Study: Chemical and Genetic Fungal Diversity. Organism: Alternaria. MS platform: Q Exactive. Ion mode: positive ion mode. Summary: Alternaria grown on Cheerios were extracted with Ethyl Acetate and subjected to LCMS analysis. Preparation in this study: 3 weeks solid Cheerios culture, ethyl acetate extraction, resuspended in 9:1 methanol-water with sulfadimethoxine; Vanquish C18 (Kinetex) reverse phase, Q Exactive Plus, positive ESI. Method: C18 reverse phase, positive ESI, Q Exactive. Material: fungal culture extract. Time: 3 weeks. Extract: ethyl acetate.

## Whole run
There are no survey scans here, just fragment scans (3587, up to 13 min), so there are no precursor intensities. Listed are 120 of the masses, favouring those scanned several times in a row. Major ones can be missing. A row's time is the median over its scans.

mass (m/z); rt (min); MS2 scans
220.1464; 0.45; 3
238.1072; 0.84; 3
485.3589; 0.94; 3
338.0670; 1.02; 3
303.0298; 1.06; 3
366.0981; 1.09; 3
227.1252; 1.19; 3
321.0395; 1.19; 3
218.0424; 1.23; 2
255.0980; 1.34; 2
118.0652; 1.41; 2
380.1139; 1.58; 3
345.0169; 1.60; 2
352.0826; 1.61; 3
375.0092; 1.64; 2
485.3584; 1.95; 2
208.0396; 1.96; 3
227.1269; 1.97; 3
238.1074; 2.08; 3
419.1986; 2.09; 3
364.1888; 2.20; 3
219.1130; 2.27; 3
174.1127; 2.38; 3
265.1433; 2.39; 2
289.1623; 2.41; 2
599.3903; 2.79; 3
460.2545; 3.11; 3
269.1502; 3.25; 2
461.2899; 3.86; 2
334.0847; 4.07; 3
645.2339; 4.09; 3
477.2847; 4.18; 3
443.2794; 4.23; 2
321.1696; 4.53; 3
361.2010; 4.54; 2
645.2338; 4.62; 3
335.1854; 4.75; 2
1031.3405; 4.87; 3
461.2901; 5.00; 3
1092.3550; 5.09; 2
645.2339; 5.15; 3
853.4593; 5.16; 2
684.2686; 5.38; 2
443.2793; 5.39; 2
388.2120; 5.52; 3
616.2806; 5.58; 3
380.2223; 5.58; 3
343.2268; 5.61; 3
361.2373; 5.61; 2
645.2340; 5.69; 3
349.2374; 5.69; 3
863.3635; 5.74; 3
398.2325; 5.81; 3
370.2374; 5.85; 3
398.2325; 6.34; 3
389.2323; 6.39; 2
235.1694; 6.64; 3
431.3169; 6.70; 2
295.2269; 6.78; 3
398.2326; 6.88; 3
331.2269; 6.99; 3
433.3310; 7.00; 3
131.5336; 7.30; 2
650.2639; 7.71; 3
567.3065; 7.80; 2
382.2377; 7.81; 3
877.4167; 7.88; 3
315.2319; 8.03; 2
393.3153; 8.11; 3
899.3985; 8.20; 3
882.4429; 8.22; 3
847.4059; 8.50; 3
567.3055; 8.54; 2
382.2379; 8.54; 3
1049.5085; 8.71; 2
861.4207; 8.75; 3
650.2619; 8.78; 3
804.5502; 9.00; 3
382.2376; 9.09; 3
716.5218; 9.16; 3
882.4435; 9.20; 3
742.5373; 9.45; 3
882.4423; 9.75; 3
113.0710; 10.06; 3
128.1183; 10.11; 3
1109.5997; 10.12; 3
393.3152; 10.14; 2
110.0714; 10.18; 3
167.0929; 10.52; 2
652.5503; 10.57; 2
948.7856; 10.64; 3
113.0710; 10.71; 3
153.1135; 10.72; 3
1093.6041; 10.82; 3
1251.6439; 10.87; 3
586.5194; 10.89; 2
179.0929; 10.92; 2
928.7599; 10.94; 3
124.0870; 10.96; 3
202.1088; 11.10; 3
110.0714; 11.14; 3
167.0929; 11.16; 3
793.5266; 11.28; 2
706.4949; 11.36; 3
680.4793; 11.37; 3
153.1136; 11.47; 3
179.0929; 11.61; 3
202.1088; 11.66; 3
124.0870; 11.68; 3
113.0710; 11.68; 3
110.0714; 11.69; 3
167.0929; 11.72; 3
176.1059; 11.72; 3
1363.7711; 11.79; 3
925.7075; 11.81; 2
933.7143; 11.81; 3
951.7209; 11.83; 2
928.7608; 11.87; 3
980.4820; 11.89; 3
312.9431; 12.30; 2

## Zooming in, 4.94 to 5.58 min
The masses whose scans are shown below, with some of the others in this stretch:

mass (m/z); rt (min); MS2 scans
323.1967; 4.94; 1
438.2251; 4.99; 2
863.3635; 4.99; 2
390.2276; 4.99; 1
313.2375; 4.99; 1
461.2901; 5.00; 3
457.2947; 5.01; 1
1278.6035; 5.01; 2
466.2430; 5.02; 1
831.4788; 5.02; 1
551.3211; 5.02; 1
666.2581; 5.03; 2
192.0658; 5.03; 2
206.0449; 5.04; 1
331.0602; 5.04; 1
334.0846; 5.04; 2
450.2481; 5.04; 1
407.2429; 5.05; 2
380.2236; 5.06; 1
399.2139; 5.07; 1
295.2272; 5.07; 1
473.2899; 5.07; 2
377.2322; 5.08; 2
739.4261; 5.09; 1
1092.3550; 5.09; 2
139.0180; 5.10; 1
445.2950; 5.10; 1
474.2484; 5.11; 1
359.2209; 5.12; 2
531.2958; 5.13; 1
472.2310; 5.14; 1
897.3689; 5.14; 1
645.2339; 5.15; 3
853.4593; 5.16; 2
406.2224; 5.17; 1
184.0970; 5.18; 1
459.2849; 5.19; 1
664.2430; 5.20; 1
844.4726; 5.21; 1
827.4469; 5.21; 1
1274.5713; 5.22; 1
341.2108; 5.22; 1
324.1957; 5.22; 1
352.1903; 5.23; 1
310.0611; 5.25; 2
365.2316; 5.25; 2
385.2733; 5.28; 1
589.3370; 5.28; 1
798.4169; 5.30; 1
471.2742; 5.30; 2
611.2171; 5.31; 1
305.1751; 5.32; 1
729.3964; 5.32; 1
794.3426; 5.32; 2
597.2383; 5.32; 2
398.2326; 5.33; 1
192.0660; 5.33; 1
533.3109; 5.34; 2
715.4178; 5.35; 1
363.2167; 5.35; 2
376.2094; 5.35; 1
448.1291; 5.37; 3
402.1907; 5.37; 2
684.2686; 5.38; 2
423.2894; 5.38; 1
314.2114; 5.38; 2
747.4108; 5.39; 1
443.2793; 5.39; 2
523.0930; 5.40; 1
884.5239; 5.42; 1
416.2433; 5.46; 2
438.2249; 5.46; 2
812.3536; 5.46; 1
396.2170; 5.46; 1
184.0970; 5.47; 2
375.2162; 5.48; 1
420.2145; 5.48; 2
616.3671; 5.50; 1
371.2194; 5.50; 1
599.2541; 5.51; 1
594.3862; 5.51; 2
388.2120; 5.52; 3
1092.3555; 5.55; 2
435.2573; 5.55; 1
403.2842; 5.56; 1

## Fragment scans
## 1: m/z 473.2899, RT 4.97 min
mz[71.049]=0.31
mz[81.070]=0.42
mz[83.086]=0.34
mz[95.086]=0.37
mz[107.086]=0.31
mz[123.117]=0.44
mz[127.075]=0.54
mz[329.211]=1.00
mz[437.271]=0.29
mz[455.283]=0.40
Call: Ion formula C28H41O6+; adduct and structure open.
Annotated peaks:
  329.211 C21H29O3+ loss of C7H12O3
  127.075 C7H11O2+
  123.117 C9H15+
  107.086 C8H11+
  95.086 C7H11+
  83.086 C6H11+
  81.070 C6H9+
  71.049 C4H7O+

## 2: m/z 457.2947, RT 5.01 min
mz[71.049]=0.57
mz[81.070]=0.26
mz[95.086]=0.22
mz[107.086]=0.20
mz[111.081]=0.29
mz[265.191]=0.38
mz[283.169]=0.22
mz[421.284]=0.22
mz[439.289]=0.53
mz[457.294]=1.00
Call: Tentative composition C28H41O5+.
Annotated peaks:
  457.294 C28H41O5+ precursor
  283.169 C19H23O2+ loss of C9H18O3
  111.081 C7H11O+
  107.086 C8H11+
  95.086 C7H11+
  81.070 C6H9+
  71.049 C4H7O+

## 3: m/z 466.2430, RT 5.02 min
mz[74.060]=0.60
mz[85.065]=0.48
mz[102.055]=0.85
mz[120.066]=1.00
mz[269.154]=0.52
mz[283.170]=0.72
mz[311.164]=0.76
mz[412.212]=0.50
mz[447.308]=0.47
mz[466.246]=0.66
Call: Ion C24H36NO8+, likely [M+H]+ of C24H35NO8; structure open.
Annotated peaks:
  466.246 C24H36NO8+ precursor
  412.212 C24H30NO5+ loss of 3 H2O
  283.170 C19H23O2+ loss of C5H13NO6
  269.154 C18H21O2+ loss of C6H15NO6
  120.066 C4H10NO3+
  102.055 C4H8NO2+
  85.065 C5H9O+
  74.060 C3H8NO+

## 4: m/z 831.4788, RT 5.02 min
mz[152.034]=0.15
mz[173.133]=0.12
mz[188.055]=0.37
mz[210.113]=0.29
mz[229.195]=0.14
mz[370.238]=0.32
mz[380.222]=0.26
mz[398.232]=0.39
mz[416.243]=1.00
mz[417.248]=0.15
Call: Tentative composition C48H67N2O10+.
Annotated peaks:
  416.243 C24H34NO5+
  398.232 C24H32NO4+
  380.222 C24H30NO3+
  370.238 C23H32NO3+
  229.195 C17H25+
  210.113 C11H16NO3+
  188.055 C7H10NO5+
  173.133 C13H17+
  152.034 C7H6NO3+

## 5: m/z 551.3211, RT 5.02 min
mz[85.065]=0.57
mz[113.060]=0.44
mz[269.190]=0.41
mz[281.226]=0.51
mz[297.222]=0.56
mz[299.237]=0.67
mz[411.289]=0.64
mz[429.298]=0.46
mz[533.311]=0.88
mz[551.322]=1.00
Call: Ion C30H47O9+, likely [M+H]+ of C30H46O9; structure open.
Annotated peaks:
  551.322 C30H47O9+ precursor
  533.311 C30H45O8+ loss of H2O
  411.289 C27H39O3+ loss of C3H8O6
  299.237 C21H31O+
  297.222 C21H29O+
  281.226 C21H29+
  269.190 C19H25O+
  113.060 C6H9O2+
  85.065 C5H9O+

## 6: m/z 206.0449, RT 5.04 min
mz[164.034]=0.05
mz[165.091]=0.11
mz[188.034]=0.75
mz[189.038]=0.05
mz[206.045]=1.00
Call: Tentative composition C10H8NO4+.
Annotated peaks:
  206.045 C10H8NO4+ precursor
  188.034 C10H6NO3+ loss of H2O
  164.034 C8H6NO3+ loss of C2H2O

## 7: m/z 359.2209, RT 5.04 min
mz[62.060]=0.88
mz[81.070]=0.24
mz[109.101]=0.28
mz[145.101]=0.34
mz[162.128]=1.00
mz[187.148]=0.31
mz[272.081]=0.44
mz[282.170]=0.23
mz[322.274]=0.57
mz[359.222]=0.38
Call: Tentative composition C22H31O4+.

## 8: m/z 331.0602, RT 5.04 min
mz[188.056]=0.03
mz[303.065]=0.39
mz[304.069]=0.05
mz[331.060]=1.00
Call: Tentative composition C20H11O5+.
Annotated peaks:
  331.060 C20H11O5+ precursor
  303.065 C19H11O4+ loss of CO
Structure candidates for C20H10O5 [M+H]+, most likely first:
  O=C1C(O)=c2c(c3ccc(=O)c4c(O)ccc2c4-3)-c2cccc(O)c21, p=0.25
  something else, p=0.75

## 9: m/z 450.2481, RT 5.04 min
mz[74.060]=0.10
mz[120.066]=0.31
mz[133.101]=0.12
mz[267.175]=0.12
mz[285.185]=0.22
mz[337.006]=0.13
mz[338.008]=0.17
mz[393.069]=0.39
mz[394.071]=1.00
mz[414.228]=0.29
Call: Ion C24H36NO7+, likely [M+H]+ of C24H35NO7; structure open.

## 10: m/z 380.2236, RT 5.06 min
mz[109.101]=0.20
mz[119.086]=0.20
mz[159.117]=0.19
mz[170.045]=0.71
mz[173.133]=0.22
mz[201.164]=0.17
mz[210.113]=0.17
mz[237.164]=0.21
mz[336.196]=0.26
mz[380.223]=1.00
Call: Tentative composition C24H30NO3+. This scan alone may not settle the call.
Annotated peaks:
  380.223 C24H30NO3+ precursor
  336.196 C22H26NO2+ loss of C2H4O
  237.164 C18H21+ loss of C6H9NO3
  210.113 C11H16NO3+ loss of C13H14
  201.164 C15H21+ loss of C9H9NO3
  173.133 C13H17+
  159.117 C12H15+
  119.086 C9H11+
  109.101 C8H13+

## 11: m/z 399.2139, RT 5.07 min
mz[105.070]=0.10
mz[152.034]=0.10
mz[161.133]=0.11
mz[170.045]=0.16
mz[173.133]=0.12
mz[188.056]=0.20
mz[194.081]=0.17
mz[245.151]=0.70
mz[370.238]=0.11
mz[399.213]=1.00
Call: Ion C22H32NaO5+, likely [M+Na]+ of C22H32O5; structure open. This scan alone may not settle the call.
Annotated peaks:
  399.213 C22H32NaO5+ precursor
  245.151 C14H22NaO2+ loss of C8H10O3
  173.133 C13H17+
  161.133 C12H17+
  105.070 C8H9+

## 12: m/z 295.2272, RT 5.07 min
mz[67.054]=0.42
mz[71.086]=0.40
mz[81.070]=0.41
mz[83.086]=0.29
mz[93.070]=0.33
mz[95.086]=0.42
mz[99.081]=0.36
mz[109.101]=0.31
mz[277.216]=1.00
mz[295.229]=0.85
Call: [M+H]+ of C18H30O3. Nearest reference: FA 18:3;O; the fit is partial. The places of the oxygens and of any double bond are not determined.
Annotated peaks:
  295.229 C18H31O3+ precursor
  277.216 C18H29O2+ loss of H2O
  109.101 C8H13+ loss of C10H18O3
  99.081 C6H11O+ loss of C12H20O2
  95.086 C7H11+
  93.070 C7H9+
  83.086 C6H11+
  81.070 C6H9+
  71.086 C5H11+
  67.054 C5H7+

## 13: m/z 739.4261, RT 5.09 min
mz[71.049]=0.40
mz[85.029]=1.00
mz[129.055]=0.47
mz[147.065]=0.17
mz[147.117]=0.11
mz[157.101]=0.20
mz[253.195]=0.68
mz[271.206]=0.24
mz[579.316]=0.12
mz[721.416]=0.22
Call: Tentatively CC1OC(OC2C(OC3CCC4(C)C(=CCC5C4CCC4(C)C5CC5OC6(CCC(CO)CO6)C(C)C54)C3)OC(CO)C(O)C2O)C(O)C(O)C1O or a related isomer (C39H62O13, [M+H]+). Likely class: Steroids and steroid derivatives.
Annotated peaks:
  721.416 C39H61O12+ loss of H2O
  579.316 C31H47O10+ loss of C8H16O3
  271.206 C19H27O+
  253.195 C19H25+
  157.101 C12H13+
  147.117 C11H15+
  147.065 C6H11O4+
  129.055 C6H9O3+
  85.029 C4H5O2+
  71.049 C4H7O+

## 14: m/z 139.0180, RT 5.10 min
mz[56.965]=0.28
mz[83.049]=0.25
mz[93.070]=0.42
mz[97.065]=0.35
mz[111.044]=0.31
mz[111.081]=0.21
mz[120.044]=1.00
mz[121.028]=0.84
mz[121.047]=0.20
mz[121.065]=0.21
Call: Likely calcium adduct ion: CaC4H7N2O+. This scan alone may not settle the call.

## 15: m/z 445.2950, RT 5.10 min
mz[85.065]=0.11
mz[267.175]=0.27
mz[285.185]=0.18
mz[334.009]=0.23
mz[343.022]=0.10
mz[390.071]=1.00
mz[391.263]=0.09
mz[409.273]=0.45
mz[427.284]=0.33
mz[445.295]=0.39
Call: Ion C27H41O5+, likely [M+H]+ of C27H40O5; structure open.
Annotated peaks:
  445.295 C27H41O5+ precursor
  427.284 C27H39O4+ loss of H2O
  409.273 C27H37O3+ loss of 2 H2O
  391.263 C27H35O2+ loss of 3 H2O
  285.185 C19H25O2+ loss of C8H16O3
  267.175 C19H23O+ loss of C8H18O4
  85.065 C5H9O+

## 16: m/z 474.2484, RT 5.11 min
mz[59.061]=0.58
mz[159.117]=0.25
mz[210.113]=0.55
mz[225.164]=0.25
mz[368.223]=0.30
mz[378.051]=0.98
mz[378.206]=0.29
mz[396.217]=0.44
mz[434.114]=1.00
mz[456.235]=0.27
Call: By mass alone: 159.117 C12H15+, 59.061 C2H7N2+. Formula: undetermined. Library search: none.

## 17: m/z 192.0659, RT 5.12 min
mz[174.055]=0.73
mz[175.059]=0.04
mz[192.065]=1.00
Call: Ion formula C10H10NO3+; adduct and structure open.
Annotated peaks:
  192.065 C10H10NO3+ precursor
  174.055 C10H8NO2+ loss of H2O

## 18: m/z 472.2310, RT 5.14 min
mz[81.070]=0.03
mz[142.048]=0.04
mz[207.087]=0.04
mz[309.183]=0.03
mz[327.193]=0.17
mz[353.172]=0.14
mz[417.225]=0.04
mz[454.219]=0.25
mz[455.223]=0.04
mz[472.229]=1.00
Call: Ion C24H35NNaO7+, likely [M+Na]+ of C24H35NO7; structure open.
Annotated peaks:
  472.229 C24H35NNaO7+ precursor
  454.219 C24H33NNaO6+ loss of H2O
  417.225 C22H34NaO6+ loss of C2HNO
  353.172 C20H26NaO4+ loss of C4H9NO3
  327.193 C19H28NaO3+ loss of C5H7NO4
  309.183 C19H26NaO2+ loss of C5H9NO5
  207.087 C8H15O6+
  142.048 C4H9NNaO3+
  81.070 C6H9+

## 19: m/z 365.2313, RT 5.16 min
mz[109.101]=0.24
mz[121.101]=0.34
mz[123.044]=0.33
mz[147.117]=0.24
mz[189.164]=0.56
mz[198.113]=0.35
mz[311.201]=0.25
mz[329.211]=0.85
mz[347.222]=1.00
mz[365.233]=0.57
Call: Ion C21H33O5+, likely [M+H]+ of C21H32O5; structure open.
Annotated peaks:
  365.233 C21H33O5+ precursor
  347.222 C21H31O4+ loss of H2O
  329.211 C21H29O3+ loss of 2 H2O
  311.201 C21H27O2+ loss of 3 H2O
  189.164 C14H21+ loss of C7H12O5
  147.117 C11H15+
  123.044 C7H7O2+
  121.101 C9H13+
  109.101 C8H13+

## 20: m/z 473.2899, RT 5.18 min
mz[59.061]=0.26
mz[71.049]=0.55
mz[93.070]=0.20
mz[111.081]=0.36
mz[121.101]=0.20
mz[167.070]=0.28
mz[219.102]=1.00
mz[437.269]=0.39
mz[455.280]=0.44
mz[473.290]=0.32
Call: Ion formula C28H41O6+; adduct and structure open.
Annotated peaks:
  473.290 C28H41O6+ precursor
  455.280 C28H39O5+ loss of H2O
  437.269 C28H37O4+ loss of 2 H2O
  219.102 C13H15O3+
  167.070 C9H11O3+
  121.101 C9H13+
  111.081 C7H11O+
  93.070 C7H9+
  71.049 C4H7O+

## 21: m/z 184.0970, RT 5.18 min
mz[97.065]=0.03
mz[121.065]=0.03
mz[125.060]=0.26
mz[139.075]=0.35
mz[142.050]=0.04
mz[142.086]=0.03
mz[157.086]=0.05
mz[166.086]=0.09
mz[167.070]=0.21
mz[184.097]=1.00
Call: Ion C9H14NO3+, likely [M+H]+ of C9H13NO3; structure open.
Annotated peaks:
  184.097 C9H14NO3+ precursor
  167.070 C9H11O3+ loss of NH3
  166.086 C9H12NO2+ loss of H2O
  157.086 C8H13O3+ loss of HCN
  142.086 C7H12NO2+ loss of C2H2O
  142.050 C6H8NO3+ loss of C3H6
  139.075 C8H11O2+ loss of CH3NO
  125.060 C7H9O2+ loss of C2H5NO
  121.065 C8H9O+ loss of CH5NO2
  97.065 C6H9O+ loss of C3H5NO2
Structure candidates for C9H13NO3 [M+H]+, most likely first:
  3-Aipta, CC(=O)C1=C(O)C(C(C)C)NC1=O, p=0.15
  something else, p=0.85

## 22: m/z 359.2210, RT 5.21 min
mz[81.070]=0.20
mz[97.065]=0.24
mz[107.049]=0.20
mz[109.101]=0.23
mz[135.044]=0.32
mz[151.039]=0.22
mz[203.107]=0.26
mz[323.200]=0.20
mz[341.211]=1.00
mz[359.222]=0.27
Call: Ion formula C22H31O4+; adduct and structure open.
Annotated peaks:
  359.222 C22H31O4+ precursor
  341.211 C22H29O3+ loss of H2O
  323.200 C22H27O2+ loss of 2 H2O
  203.107 C13H15O2+ loss of C9H16O2
  151.039 C8H7O3+
  135.044 C8H7O2+
  109.101 C8H13+
  107.049 C7H7O+
  97.065 C6H9O+
  81.070 C6H9+

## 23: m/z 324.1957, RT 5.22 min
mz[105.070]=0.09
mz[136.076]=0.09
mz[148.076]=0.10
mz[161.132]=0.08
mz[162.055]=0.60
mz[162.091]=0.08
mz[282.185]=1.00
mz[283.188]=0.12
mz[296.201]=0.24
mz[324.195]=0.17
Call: Ion formula C21H26NO2+; adduct and structure open.
Annotated peaks:
  324.195 C21H26NO2+ precursor
  296.201 C20H26NO+ loss of CO
  282.185 C19H24NO+ loss of C2H2O
  162.091 C10H12NO+ loss of C11H14O
  162.055 C9H8NO2+ loss of C12H18
  161.132 C12H17+ loss of C9H9NO2
  148.076 C9H10NO+ loss of C12H16O
  136.076 C8H10NO+ loss of C13H16O
  105.070 C8H9+

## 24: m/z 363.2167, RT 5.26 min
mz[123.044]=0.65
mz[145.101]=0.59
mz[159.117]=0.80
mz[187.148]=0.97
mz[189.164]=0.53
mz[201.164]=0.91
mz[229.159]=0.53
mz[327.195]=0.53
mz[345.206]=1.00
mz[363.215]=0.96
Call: Ion formula C21H31O5+; adduct and structure open.
Annotated peaks:
  363.215 C21H31O5+ precursor
  345.206 C21H29O4+ loss of H2O
  327.195 C21H27O3+ loss of 2 H2O
  229.159 C16H21O+ loss of C5H10O4
  201.164 C15H21+ loss of C6H10O5
  189.164 C14H21+ loss of C7H10O5
  187.148 C14H19+ loss of C7H12O5
  159.117 C12H15+
  145.101 C11H13+
  123.044 C7H7O2+

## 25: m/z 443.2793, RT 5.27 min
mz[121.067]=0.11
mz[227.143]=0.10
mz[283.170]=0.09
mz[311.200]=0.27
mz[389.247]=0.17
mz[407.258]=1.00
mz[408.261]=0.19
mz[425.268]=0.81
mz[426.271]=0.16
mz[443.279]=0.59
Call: Ion formula C27H39O5+; adduct and structure open.
Annotated peaks:
  443.279 C27H39O5+ precursor
  425.268 C27H37O4+ loss of H2O
  407.258 C27H35O3+ loss of 2 H2O
  389.247 C27H33O2+ loss of 3 H2O
  311.200 C21H27O2+ loss of C6H12O3
  283.170 C19H23O2+ loss of C8H16O3
  227.143 C16H19O+

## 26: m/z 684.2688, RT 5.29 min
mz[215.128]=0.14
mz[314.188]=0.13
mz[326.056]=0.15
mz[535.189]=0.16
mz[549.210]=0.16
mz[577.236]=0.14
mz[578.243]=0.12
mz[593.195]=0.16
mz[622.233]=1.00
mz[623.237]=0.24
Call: Level 4: C31H36F2N9O7+.
Annotated peaks:
  622.233 C29H30F2N9O5+ loss of C2H6O2
  577.236 C30H31F2N6O4+ loss of CH5N3O3
  549.210 C27H29N6O7+ loss of C4H7F2N3
  215.128 C11H19O4+

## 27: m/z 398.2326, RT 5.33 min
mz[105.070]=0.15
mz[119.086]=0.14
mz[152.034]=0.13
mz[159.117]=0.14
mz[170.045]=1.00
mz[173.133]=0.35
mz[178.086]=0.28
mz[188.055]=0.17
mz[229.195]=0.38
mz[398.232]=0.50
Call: Ion formula C24H32NO4+; adduct and structure open.
Annotated peaks:
  398.232 C24H32NO4+ precursor
  229.195 C17H25+ loss of C7H7NO4
  178.086 C10H12NO2+
  173.133 C13H17+
  170.045 C7H8NO4+
  159.117 C12H15+
  152.034 C7H6NO3+
  119.086 C9H11+
  105.070 C8H9+

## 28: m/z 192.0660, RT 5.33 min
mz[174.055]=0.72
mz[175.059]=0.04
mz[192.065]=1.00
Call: Ion formula C10H10NO3+; adduct and structure open.
Annotated peaks:
  192.065 C10H10NO3+ precursor
  174.055 C10H8NO2+ loss of H2O

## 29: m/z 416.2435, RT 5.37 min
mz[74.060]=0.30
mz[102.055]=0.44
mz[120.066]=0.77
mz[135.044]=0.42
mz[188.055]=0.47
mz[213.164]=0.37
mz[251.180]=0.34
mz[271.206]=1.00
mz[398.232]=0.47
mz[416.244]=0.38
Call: Ion formula C24H34NO5+; adduct and structure open.
Annotated peaks:
  416.244 C24H34NO5+ precursor
  398.232 C24H32NO4+ loss of H2O
  271.206 C19H27O+ loss of C5H7NO4
  251.180 C19H23+ loss of C5H11NO5
  213.164 C16H21+
  188.055 C7H10NO5+
  135.044 C8H7O2+
  120.066 C4H10NO3+
  102.055 C4H8NO2+
  74.060 C3H8NO+

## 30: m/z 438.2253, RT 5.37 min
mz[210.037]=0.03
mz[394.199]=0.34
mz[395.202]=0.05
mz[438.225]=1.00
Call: Ion C24H33NNaO5+, likely [M+Na]+ of C24H33NO5; structure open.
Annotated peaks:
  438.225 C24H33NNaO5+ precursor
  394.199 C22H29NNaO4+ loss of C2H4O
  210.037 C7H9NNaO5+

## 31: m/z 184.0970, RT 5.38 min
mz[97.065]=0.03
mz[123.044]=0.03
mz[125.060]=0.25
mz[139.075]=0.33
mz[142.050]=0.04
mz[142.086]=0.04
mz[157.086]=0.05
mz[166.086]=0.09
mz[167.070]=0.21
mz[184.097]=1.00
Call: Ion C9H14NO3+, likely [M+H]+ of C9H13NO3; structure open.
Annotated peaks:
  184.097 C9H14NO3+ precursor
  167.070 C9H11O3+ loss of NH3
  166.086 C9H12NO2+ loss of H2O
  157.086 C8H13O3+ loss of HCN
  142.086 C7H12NO2+ loss of C2H2O
  142.050 C6H8NO3+ loss of C3H6
  139.075 C8H11O2+ loss of CH3NO
  125.060 C7H9O2+ loss of C2H5NO
  123.044 C7H7O2+ loss of C2H7NO
  97.065 C6H9O+ loss of C3H5NO2
Structure candidates for C9H13NO3 [M+H]+, most likely first:
  3-Aipta, CC(=O)C1=C(O)C(C(C)C)NC1=O, p=0.15
  something else, p=0.85

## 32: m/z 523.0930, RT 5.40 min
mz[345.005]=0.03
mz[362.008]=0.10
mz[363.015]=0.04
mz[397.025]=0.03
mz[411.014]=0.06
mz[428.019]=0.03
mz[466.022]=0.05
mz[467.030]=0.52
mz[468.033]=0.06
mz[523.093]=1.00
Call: Formula only (level 4): ion C22H13F2N8O6+; adduct uncertain.

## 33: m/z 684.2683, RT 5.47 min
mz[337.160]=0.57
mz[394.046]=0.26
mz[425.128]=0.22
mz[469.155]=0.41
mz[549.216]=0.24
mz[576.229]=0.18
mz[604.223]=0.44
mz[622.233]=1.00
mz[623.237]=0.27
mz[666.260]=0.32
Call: Formula candidates: C39H39N3NaO7+ 0.23. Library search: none.

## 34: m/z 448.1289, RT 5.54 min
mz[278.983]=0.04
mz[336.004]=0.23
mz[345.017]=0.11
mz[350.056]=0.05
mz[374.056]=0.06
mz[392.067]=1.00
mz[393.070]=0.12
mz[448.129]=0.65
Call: Reads as metal adduct ion.

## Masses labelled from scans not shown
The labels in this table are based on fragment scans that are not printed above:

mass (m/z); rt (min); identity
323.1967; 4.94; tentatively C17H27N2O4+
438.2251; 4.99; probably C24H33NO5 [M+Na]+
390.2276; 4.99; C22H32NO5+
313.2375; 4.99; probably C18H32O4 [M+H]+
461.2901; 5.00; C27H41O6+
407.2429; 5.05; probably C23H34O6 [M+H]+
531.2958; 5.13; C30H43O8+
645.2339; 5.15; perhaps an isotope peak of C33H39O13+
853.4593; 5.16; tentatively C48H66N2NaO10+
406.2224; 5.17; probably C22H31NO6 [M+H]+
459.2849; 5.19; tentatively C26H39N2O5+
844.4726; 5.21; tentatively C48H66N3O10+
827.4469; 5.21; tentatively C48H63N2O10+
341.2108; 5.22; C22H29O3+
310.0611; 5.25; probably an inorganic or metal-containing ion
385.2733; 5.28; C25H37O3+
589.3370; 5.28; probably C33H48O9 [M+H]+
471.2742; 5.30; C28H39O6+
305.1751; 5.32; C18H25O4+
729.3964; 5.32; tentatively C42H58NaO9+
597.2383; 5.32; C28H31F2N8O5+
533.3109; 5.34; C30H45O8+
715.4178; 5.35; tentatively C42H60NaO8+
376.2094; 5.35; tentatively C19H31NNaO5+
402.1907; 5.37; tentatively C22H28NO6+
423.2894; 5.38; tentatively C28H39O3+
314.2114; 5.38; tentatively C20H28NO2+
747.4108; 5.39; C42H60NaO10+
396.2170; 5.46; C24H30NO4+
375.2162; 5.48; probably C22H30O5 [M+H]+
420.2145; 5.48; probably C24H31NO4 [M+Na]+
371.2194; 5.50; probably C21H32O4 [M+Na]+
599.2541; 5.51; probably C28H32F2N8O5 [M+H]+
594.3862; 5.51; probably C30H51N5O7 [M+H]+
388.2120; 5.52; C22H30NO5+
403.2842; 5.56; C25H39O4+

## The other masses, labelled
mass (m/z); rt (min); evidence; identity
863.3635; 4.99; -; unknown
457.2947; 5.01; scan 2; tentatively C28H41O5+
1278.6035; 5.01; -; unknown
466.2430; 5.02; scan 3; probably C24H35NO8 [M+H]+
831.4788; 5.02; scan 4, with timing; probably [2M+H]+ of the molecule that gives 438.2251 (C24H33NO5)
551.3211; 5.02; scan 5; probably C30H46O9 [M+H]+
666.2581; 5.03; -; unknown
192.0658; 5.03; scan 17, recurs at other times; C10H10NO3+ (perhaps background, or a peak's tail)
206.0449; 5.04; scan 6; tentatively C10H8NO4+
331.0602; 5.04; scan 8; tentatively C20H11O5+
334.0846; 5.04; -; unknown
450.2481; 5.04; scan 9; probably C24H35NO7 [M+H]+
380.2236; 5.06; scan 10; tentatively C24H30NO3+
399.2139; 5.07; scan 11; probably C22H32O5 [M+Na]+
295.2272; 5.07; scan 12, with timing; tentatively FA 18:3;O or an isomer, C18H30O3 [M+H]+, though it may just be [M+H-H2O]+ of the molecule that gives 313.2375 (C18H32O4)
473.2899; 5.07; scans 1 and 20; C28H41O6+
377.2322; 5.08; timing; probably [M+H]+ of the molecule that gives 399.2139 (C22H32O5)
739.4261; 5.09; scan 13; tentatively CC1OC(OC2C(OC3CCC4(C)C(=CCC5C4CCC4(C)C5CC5OC6(CCC(CO)CO6)C(C)C54)C3)OC(CO)C(O)C2O)C(O)C(O)C1O or an isomer, C39H62O13 [M+H]+
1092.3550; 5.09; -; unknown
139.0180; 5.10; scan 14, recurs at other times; probably a calcium adduct ion (perhaps background, or a peak's tail)
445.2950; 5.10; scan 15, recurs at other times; probably C27H40O5 [M+H]+ (perhaps background, or a peak's tail)
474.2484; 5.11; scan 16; unknown
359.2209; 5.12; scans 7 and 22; tentatively C22H31O4+
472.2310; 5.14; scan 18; probably C24H35NO7 [M+Na]+
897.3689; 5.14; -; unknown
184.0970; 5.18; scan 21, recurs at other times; probably C9H13NO3 [M+H]+ (perhaps background, or a peak's tail)
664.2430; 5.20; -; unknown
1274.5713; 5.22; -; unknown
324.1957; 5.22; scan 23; C21H26NO2+
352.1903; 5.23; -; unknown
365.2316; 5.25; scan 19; probably C21H32O5 [M+H]+
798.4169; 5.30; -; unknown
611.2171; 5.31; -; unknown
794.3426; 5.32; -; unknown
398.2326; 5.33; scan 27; C24H32NO4+
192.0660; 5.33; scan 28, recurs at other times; C10H10NO3+ (perhaps background, or a peak's tail)
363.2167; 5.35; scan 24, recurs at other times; C21H31O5+ (perhaps background, or a peak's tail)
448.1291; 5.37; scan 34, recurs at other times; probably a metal adduct ion (perhaps background, or a peak's tail)
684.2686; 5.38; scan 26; C31H36F2N9O7+
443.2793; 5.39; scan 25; C27H39O5+
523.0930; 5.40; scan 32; C22H13F2N8O6+
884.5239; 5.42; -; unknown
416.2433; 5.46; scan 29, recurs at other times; C24H34NO5+ (perhaps background, or a peak's tail)
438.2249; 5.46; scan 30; probably C24H33NO5 [M+Na]+
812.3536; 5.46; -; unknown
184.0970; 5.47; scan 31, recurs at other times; probably C9H13NO3 [M+H]+ (perhaps background, or a peak's tail)
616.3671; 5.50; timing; probably [M+Na]+ of the molecule that gives 594.3862 (C30H51N5O7)
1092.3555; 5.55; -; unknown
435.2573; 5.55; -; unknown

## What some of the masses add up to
- At 4.99 min, 2 masses probably come from one molecule, C24H33NO5: 438.2251 [M+Na]+ and 831.4788 [2M+H]+.
- At 5.07 min, 2 masses probably come from one molecule, C22H32O5: 399.2139 [M+Na]+ and 377.2322 [M+H]+.
- At 5.51 min, 2 masses probably come from one molecule, C30H51N5O7: 594.3862 [M+H]+ and 616.3671 [M+Na]+.